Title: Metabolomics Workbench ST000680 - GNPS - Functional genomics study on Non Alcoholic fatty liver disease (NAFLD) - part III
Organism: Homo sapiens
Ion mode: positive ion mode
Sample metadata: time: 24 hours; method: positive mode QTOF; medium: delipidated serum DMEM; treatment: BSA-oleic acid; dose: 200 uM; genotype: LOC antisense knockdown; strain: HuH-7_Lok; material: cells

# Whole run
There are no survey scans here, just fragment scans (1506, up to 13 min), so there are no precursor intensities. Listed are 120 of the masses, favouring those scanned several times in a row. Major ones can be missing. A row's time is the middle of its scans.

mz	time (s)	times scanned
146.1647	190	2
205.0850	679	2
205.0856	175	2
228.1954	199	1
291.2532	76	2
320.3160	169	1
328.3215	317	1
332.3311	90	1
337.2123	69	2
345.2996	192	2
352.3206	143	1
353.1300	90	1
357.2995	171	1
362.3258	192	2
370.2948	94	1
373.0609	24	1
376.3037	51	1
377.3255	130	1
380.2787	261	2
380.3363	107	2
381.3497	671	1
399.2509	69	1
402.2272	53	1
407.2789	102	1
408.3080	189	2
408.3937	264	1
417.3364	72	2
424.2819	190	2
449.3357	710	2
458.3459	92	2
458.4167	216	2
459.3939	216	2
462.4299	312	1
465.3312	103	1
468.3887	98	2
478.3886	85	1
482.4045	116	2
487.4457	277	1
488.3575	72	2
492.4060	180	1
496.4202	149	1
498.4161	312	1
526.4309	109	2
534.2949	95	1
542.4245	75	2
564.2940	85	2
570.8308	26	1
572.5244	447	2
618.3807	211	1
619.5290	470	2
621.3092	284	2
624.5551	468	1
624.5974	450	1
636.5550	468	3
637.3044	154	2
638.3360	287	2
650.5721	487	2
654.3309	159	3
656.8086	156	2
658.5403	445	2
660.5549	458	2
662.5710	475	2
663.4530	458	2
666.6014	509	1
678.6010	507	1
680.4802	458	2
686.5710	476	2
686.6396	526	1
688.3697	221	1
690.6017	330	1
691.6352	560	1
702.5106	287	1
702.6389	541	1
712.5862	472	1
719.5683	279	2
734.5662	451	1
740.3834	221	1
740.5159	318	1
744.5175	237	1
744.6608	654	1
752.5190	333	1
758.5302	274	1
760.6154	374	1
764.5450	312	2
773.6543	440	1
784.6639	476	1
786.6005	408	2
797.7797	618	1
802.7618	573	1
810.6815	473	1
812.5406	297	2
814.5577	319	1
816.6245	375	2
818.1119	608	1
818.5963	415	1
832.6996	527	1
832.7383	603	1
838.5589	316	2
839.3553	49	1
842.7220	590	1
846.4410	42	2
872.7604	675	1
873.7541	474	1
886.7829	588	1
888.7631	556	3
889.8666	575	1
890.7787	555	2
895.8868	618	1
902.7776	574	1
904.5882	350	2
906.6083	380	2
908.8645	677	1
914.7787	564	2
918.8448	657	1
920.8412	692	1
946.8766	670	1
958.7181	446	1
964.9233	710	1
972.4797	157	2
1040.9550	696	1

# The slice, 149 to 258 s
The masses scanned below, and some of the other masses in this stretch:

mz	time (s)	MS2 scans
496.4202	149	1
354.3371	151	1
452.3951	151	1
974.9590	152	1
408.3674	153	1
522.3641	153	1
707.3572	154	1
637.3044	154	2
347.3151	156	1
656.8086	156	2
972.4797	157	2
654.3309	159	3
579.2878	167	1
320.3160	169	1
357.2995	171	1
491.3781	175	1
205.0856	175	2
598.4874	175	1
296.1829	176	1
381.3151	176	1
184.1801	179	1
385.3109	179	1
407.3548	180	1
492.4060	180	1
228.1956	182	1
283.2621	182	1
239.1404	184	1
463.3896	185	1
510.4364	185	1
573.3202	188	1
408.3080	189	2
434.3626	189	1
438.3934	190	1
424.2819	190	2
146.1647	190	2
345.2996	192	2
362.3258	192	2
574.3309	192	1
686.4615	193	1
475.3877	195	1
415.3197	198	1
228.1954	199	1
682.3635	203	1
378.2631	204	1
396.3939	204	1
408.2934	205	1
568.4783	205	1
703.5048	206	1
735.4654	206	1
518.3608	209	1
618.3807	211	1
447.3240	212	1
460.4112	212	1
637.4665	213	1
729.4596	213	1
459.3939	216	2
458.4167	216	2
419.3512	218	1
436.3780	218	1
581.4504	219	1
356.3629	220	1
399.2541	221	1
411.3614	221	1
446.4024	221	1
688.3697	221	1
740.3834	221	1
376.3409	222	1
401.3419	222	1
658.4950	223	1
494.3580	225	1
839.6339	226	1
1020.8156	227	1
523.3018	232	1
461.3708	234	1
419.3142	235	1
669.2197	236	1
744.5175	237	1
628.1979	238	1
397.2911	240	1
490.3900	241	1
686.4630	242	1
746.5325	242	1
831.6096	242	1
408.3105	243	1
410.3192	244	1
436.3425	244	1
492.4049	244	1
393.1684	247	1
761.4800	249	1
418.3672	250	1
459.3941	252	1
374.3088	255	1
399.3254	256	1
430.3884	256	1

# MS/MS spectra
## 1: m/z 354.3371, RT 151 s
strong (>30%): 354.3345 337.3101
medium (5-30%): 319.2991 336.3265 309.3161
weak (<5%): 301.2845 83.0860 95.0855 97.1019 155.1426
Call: Composition C22H44NO2+; not identified further. Confidence 1.00.
Peaks: 83.0860 C6H11+; 95.0855 C7H11+; 97.1019 C7H13+; 155.1426 C10H19O+; 309.3161 C21H41O+ loss of CH3NO; 319.2991 C22H39O+ loss of H2O + NH3; 336.3265 C22H42NO+ loss of H2O; 337.3101 C22H41O2+ loss of NH3; 354.3345 C22H44NO2+ (precursor)

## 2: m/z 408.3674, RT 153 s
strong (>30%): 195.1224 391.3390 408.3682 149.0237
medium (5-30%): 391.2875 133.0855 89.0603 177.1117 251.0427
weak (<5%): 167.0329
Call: Likely formula C22H46O5 ([M+NH4]+, ion C22H50NO5+). Confidence 0.95. Likely class: Organooxygen compounds.
Peaks: 195.1224 C8H19O5+; 391.3390 C22H47O5+ loss of NH3; 408.3682 C22H50NO5+ (precursor)
Structure candidates for C22H46O5 [M+NH4]+, most likely first: 2-[2-[2-(2-tetradecoxyethoxy)ethoxy]ethoxy]ethanol, CCCCCCCCCCCCCCOCCOCCOCCOCCO: 0.50; none of these: 0.50

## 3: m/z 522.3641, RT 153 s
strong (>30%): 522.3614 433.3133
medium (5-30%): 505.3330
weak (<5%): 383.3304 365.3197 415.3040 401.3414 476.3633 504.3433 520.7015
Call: Composition C30H52NO4S+; not identified further. Confidence 0.93. Likely class: Steroids and steroid derivatives.
Peaks: 365.3197 C27H41+; 383.3304 C27H43O+; 401.3414 C27H45O2+; 415.3040 C27H43OS+; 433.3133 C27H45O2S+ loss of C3H7NO2; 505.3330 C30H49O4S+ loss of NH3; 522.3614 C30H52NO4S+ (precursor)

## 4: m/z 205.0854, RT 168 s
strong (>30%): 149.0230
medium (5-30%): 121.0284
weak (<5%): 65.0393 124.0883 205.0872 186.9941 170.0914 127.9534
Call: Composition C12H13O3+; not identified further. Confidence 1.00.
Peaks: 65.0393 C5H5+; 121.0284 C7H5O2+ loss of C5H8O; 149.0230 C8H5O3+ loss of C4H8; 205.0872 C12H13O3+ (precursor)

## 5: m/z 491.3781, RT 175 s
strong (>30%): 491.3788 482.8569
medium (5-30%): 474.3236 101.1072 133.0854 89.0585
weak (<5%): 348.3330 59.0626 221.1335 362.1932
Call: By mass alone: 101.1072 C5H13N2+. No confident formula. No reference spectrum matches.

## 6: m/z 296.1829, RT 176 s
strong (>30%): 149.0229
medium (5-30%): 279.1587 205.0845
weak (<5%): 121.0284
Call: Likely Dibutyl phthalate, CCCCOC(=O)c1ccccc1C(=O)OCCCC or a close isomer (C16H22O4, [M+NH4]+). Confidence 0.90. Likely class: Benzene and substituted derivatives.
Peaks: 149.0229 C8H5O3+; 279.1587 C16H23O4+ loss of NH3
Structure candidates for C16H22O4 [M+NH4]+, most likely first: Dibutyl phthalate, CCCCOC(=O)c1ccccc1C(=O)OCCCC: 0.45; Diisobutyl phthalate, CC(C)COC(=O)c1ccccc1C(=O)OCC(C)C: 0.03; none of these: 0.52

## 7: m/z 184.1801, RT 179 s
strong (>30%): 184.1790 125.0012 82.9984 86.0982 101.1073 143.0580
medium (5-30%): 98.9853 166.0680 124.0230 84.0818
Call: Tentative composition C10H22N3+. This ion alone may not settle the call.

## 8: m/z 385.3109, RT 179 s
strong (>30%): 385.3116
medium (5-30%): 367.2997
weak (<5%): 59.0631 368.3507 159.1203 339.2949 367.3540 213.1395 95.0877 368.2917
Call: Tentative composition C26H41O2+.

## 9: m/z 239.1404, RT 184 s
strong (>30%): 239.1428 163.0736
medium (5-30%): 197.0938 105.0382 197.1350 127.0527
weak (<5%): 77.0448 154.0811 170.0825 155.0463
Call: Precursor loses C3H6 to 197.0938. No confident formula. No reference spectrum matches.

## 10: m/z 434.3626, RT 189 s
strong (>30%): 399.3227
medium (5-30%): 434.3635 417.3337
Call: Composition C27H48NO3+; not identified further. Confidence 1.00. Likely class: Steroids and steroid derivatives.
Peaks: 399.3227 C27H43O2+ loss of H2O + NH3; 417.3337 C27H45O3+ loss of NH3; 434.3635 C27H48NO3+ (precursor)

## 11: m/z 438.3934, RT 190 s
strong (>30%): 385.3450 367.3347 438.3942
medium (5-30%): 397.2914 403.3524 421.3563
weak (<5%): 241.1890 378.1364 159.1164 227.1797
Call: Likely formula C27H48O3 ([M+NH4]+, ion C27H52NO3+). Confidence 0.95. Likely class: Steroids and steroid derivatives.
Peaks: 367.3347 C27H43+; 385.3450 C27H45O+ loss of 2 H2O + NH3; 438.3942 C27H52NO3+ (precursor)
Structure candidates for C27H48O3 [M+NH4]+, most likely first: Cholestane-3,5,6-triol, CC(C)CCCC(C)C1CCC2C3CC(O)C4(O)CC(O)CCC4(C)C3CCC12C: 0.37; 5beta-cholestane-3alpha,7alpha,12alpha-triol, CC(C)CCCC(C)C1CCC2C3C(O)CC4CC(O)CCC4(C)C3CC(O)C12C: 0.21; CC(C)CCCC(C)C1CCC2C1(C)CCC1C3(C)CCC(O)CC3C(O)CC21O: 0.07; CC(C)CCCC(C)C1CCC2C3C(O)CC4(O)CC(O)CCC4(C)C3CCC12C: 0.05; CC(C)CCCC(C)C1CCC2C3C(O)C(O)C4CC(O)CCC4(C)C3CCC12C: 0.04; none of these: 0.26

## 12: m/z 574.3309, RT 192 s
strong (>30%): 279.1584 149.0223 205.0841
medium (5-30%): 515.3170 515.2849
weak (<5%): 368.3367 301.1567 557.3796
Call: Ranked ion formulas (unconfirmed): C31H48N3O5S+, score 0.10. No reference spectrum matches.

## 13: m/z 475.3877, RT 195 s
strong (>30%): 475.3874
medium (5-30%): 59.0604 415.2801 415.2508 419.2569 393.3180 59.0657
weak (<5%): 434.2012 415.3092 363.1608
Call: [M+H]+ of C29H50N2O3; a weak lead is 1-phenyl-2-palmitoylamino-3-morpholino-1-propanol, CCCCCCCCCCCCCCCC(=O)NC(CN1CCOCC1)C(O)c1ccccc1 or something close to it.

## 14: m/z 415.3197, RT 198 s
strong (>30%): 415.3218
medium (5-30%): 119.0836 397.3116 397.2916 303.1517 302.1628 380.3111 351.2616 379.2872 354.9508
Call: Tentative composition C27H43O3+.

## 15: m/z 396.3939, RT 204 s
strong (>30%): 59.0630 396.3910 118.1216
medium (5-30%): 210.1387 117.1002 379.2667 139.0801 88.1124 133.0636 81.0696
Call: By mass alone: 118.1216 C6H16NO+, 88.1124 C5H14N+, 81.0696 C6H9+. No confident formula. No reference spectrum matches.

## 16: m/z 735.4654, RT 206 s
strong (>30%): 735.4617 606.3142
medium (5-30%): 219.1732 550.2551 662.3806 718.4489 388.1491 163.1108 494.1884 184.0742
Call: C44H57F2N8+ fits the precursor's mass; [M+H]+ of C44H56F2N8. Structure not assigned.
Peaks: 219.1732 C8H20FN6+; 388.1491 C28H19FN+; 494.1884 C28H22F2N7+; 550.2551 C32H30F2N7+; 606.3142 C36H38F2N7+; 662.3806 C40H46F2N7+ loss of C4H11N; 735.4617 C44H57F2N8+ (precursor)

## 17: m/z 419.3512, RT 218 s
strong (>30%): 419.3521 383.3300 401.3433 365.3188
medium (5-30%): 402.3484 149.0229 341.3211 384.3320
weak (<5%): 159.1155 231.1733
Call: Composition C27H47O3+; not identified further. Confidence 1.00. Likely class: Steroids and steroid derivatives.
Peaks: 231.1733 C16H23O+; 341.3211 C25H41+ loss of C2H6O3; 365.3188 C27H41+ loss of 3 H2O; 383.3300 C27H43O+ loss of 2 H2O; 401.3433 C27H45O2+ loss of H2O; 419.3521 C27H47O3+ (precursor)

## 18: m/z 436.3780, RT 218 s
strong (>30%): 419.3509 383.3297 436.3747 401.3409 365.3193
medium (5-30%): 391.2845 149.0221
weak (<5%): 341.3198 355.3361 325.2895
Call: Neutral formula C27H46O3 ([M+NH4]+); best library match cholestan-6-oxo-3,5-diol (LMST01010126), SMILES C12CCC(C(C)CCCC(C)C)C1(C)CCC1C2CC(=O)C2(O)CC(O)CCC12C. Isomers are not excluded. (Lipids and lipid-like molecules > Steroids and steroid derivatives).
Peaks: 325.2895 C24H37+; 355.3361 C26H43+; 365.3193 C27H41+; 383.3297 C27H43O+ loss of 2 H2O + NH3; 401.3409 C27H45O2+ loss of H2O + NH3; 419.3509 C27H47O3+ loss of NH3; 436.3747 C27H50NO3+ (precursor)

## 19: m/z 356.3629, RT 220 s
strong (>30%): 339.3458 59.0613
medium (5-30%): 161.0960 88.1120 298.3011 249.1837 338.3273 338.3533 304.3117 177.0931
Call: Precursor loses H2O to 338.3533. By mass alone: 88.1120 C5H14N+, 59.0613 C2H7N2+. No confident formula. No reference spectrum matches.

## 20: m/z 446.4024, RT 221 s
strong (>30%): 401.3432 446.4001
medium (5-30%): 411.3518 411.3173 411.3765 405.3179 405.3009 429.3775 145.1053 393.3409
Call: Precursor loses NH3 to 429.3775, C2H7N to 401.3432. Ranked ion formulas (unconfirmed): C26H56NO2S+, score 0.10. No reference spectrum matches.

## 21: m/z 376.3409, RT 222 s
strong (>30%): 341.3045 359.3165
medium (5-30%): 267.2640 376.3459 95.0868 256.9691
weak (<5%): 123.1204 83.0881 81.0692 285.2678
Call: Composition C21H46NO4+; not identified further. This ion alone may not settle the call. Confidence 0.95.
Peaks: 341.3045 C21H41O3+ loss of H2O + NH3; 359.3165 C21H43O4+ loss of NH3; 376.3459 C21H46NO4+ (precursor)

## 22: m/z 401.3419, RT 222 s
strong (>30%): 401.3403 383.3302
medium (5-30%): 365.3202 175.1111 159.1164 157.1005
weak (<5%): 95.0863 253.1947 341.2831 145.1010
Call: Comes out with scan 18, and together they fit one molecule, C27H46O3, as [M+NH4]+ there and [M+H-H2O]+ here. So this ion is probably C27H45O2+.
Peaks: 95.0863 C7H11+; 145.1010 C11H13+; 157.1005 C12H13+; 159.1164 C12H15+; 175.1111 C12H15O+; 341.2831 C24H37O+ loss of C3H8O; 365.3202 C27H41+ loss of 2 H2O; 383.3302 C27H43O+ loss of H2O; 401.3403 C27H45O2+ (precursor)

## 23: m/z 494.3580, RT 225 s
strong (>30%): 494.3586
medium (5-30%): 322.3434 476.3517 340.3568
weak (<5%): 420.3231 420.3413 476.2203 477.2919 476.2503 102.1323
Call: Composition C25H53NO6P+; not identified further. Confidence 1.00. Likely class: Glycerophospholipids.
Peaks: 340.3568 C22H46NO+; 420.3231 C22H47NO4P+ loss of C3H6O2; 476.3517 C25H51NO5P+ loss of H2O; 494.3586 C25H53NO6P+ (precursor)

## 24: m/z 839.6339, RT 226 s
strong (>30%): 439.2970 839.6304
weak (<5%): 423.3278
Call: A weak lead: MG 22:3, C25H44O4, [2M+Na]+. This ion alone may not settle the call. Confidence 0.53.

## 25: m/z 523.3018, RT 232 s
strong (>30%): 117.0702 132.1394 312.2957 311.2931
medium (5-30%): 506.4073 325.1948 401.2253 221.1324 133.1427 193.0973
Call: By mass alone: 117.0702 C9H9+. No confident formula. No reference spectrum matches.

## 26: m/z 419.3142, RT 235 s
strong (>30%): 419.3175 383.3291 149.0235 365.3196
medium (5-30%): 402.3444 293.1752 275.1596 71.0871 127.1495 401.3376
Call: Composition C26H43O4+; not identified further. A better scan would help confirm this.

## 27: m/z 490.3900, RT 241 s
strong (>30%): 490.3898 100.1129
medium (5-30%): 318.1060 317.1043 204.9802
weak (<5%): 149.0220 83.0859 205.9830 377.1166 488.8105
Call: By mass alone: 100.1129 C6H14N+, 83.0859 C6H11+. Ranked ion formulas (unconfirmed): C30H52NO4+, score 0.21. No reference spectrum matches.

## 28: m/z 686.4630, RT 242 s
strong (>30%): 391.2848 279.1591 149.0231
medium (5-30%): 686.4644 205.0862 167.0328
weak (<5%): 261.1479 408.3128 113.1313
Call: Tentative composition C40H64NO8+. This ion alone may not settle the call. Confidence 0.70.
Peaks: 149.0231 C8H5O3+; 167.0328 C8H7O4+; 205.0862 C12H13O3+; 279.1591 C16H23O4+; 391.2848 C24H39O4+; 686.4644 C40H64NO8+ (precursor)

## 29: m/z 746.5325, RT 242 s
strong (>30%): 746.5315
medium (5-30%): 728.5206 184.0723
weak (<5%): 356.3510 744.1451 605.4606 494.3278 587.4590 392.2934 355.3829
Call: Probably PC 32:2;O, C40H76NO9P, as [M+H]+. Confidence 0.72.
Peaks: 184.0723 C5H15NO4P+; 356.3510 C22H46NO2+; 587.4590 C37H64O3P+; 728.5206 C40H75NO8P+ loss of H2O; 746.5315 C40H77NO9P+ (precursor)

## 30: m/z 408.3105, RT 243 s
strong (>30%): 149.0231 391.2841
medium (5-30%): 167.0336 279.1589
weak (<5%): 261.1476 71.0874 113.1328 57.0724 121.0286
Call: Likely formula C24H38O4 ([M+NH4]+, ion C24H42NO4+). Confidence 0.87. Likely class: Benzene and substituted derivatives.
Peaks: 113.1328 C8H17+; 149.0231 C8H5O3+; 167.0336 C8H7O4+; 279.1589 C16H23O4+; 391.2841 C24H39O4+ loss of NH3

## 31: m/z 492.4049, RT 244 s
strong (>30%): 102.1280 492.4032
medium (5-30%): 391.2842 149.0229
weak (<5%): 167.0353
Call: Tentative composition C30H54NO4+. A better scan would help confirm this. Confidence 0.79.
Peaks: 149.0229 C8H5O3+; 391.2842 C24H39O4+; 492.4032 C30H54NO4+ (precursor)

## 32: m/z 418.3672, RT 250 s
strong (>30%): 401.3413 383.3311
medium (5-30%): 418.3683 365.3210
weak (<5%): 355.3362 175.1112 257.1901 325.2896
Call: Tentatively 7-Oxocholesterol, CC(C)CCCC(C)C1CCC2C3C(=O)C=C4CC(O)CCC4(C)C3CCC12C (C27H44O2, [M+NH4]+). Confidence 0.53. Likely class: Steroids and steroid derivatives.
Peaks: 365.3210 C27H41+ loss of 2 H2O + NH3; 383.3311 C27H43O+ loss of H2O + NH3; 401.3413 C27H45O2+ loss of NH3; 418.3683 C27H48NO2+ (precursor)
Structure candidates for C27H44O2 [M+NH4]+, most likely first: 7-Oxocholesterol, CC(C)CCCC(C)C1CCC2C3C(=O)C=C4CC(O)CCC4(C)C3CCC12C: 0.53; CC(C)CCCC(C)C1CCC2C3CC(O)C4=CC(=O)CCC4(C)C3CCC12C: 0.11; CC(C)CCCC(C)C1CCC2C3CCC45OC4C(=O)CCC5(C)C3CCC12C: 0.06; CC(C)CCCC(C)C1CCC2C3CC(O)=C4CC5OC5CC4(C)C3CCC12C: 0.03; none of these: 0.27

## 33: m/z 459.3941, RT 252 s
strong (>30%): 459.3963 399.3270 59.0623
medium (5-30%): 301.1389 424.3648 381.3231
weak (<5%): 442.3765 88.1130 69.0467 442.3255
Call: Composition C29H51N2O2+; not identified further. This ion alone may not settle the call. Confidence 0.95.
Peaks: 399.3270 C27H43O2+ loss of C2H8N2; 459.3963 C29H51N2O2+ (precursor)

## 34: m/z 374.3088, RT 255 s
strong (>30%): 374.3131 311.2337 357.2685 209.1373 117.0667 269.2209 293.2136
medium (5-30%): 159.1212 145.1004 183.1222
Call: By mass alone: 145.1004 C11H13+. No confident formula. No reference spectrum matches.

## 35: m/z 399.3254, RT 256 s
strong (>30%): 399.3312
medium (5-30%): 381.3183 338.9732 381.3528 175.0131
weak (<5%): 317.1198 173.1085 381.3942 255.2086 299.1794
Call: No confident formula. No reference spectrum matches.

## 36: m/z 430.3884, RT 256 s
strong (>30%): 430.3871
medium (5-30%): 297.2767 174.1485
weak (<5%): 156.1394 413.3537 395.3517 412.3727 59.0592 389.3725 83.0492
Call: Likely formula C25H51NO4 ([M+H]+, ion C25H52NO4+). Confidence 0.96. Likely class: Fatty Acyls.
Peaks: 174.1485 C9H20NO2+; 297.2767 C19H37O2+; 395.3517 C25H47O3+ loss of H2O + NH3; 430.3871 C25H52NO4+ (precursor)
Structure candidates for C25H51NO4 [M+H]+, most likely first: CCCCCCCCCCCCCCCC(=O)OC(C)CN(CC(C)O)CC(C)O (in silico): 0.17; none of these: 0.83

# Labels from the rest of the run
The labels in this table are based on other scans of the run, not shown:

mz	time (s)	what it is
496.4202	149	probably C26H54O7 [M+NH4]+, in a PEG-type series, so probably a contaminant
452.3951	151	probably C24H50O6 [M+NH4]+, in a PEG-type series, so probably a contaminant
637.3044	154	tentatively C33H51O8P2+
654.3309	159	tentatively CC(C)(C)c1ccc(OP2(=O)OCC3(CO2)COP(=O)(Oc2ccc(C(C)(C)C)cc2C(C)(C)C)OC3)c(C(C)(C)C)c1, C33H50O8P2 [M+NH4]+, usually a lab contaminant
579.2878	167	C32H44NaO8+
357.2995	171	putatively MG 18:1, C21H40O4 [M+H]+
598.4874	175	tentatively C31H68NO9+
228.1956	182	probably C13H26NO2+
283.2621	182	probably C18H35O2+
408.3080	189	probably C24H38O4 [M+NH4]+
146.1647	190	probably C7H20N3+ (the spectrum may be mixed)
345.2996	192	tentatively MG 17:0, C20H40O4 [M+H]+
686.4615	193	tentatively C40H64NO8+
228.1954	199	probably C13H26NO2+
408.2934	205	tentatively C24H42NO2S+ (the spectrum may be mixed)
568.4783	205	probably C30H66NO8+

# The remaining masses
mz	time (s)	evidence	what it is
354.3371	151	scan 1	C22H44NO2+
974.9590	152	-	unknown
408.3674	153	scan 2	probably C22H46O5 [M+NH4]+, in a PEG-type series, so probably a contaminant
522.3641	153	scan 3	C30H52NO4S+
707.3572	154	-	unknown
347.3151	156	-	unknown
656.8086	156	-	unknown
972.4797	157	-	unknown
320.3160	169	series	probably an ethoxylated polymer, in a series with steps of C2H4O
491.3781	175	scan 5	unknown
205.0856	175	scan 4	C12H13O3+
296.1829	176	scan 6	likely Dibutyl phthalate or an isomer, C16H22O4 [M+NH4]+, usually a lab contaminant
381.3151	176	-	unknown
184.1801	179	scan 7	tentatively C10H22N3+
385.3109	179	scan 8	tentatively C26H41O2+
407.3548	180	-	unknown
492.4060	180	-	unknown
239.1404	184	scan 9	unknown
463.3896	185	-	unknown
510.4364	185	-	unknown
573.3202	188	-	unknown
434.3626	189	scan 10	C27H48NO3+
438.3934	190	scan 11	probably C27H48O3 [M+NH4]+
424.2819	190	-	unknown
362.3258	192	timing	probably [M+NH4]+ of the molecule that gives 345.2996 (tentatively MG 17:0)
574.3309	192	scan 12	unknown
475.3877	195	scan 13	tentatively 1-phenyl-2-palmitoylamino-3-morpholino-1-propanol or an isomer, C29H50N2O3 [M+H]+, often an added standard
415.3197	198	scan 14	tentatively C27H43O3+
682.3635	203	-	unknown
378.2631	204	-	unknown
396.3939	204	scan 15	unknown
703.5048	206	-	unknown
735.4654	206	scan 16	probably C44H56F2N8 [M+H]+
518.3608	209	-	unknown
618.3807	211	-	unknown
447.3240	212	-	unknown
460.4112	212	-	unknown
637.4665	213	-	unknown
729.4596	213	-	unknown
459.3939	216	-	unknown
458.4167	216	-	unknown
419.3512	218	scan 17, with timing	probably [M+H]+ of the molecule that gives 436.3780 (putatively cholestan-6-oxo-3,5-diol (LMST01010126))
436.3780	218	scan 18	putatively cholestan-6-oxo-3,5-diol (LMST01010126), C27H46O3 [M+NH4]+
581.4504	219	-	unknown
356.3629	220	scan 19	unknown
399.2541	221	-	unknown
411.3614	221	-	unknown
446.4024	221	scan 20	unknown
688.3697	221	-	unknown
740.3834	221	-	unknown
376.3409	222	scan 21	probably C21H46NO4+
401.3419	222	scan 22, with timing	probably [M+H-H2O]+ of the molecule that gives 436.3780 (putatively cholestan-6-oxo-3,5-diol (LMST01010126))
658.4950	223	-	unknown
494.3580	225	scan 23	C25H53NO6P+
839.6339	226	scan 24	tentatively MG 22:3, C25H44O4 [2M+Na]+
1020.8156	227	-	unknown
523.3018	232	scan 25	unknown
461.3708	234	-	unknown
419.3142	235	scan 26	probably C26H43O4+
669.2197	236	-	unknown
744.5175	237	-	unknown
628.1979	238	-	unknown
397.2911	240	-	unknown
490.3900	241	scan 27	unknown
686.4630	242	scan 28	tentatively C40H64NO8+
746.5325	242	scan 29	likely PC 32:2;O, C40H76NO9P [M+H]+
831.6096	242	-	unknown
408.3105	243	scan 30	probably C24H38O4 [M+NH4]+
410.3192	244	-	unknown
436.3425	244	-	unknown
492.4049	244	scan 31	tentatively C30H54NO4+
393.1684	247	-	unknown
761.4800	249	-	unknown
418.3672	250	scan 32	tentatively 7-Oxocholesterol, C27H44O2 [M+NH4]+
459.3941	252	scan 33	probably C29H51N2O2+
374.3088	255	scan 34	unknown
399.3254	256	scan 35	unknown
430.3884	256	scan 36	probably C25H51NO4 [M+H]+

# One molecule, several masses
- At 192 s, 2 masses probably come from one molecule, tentatively MG 17:0 (C20H40O4): 345.2996 [M+H]+ and 362.3258 [M+NH4]+.
- At 218 s, 3 masses probably come from one molecule, putatively cholestan-6-oxo-3,5-diol (LMST01010126) (C27H46O3): 436.3780 [M+NH4]+, 419.3512 [M+H]+ and 401.3419 [M+H-H2O]+.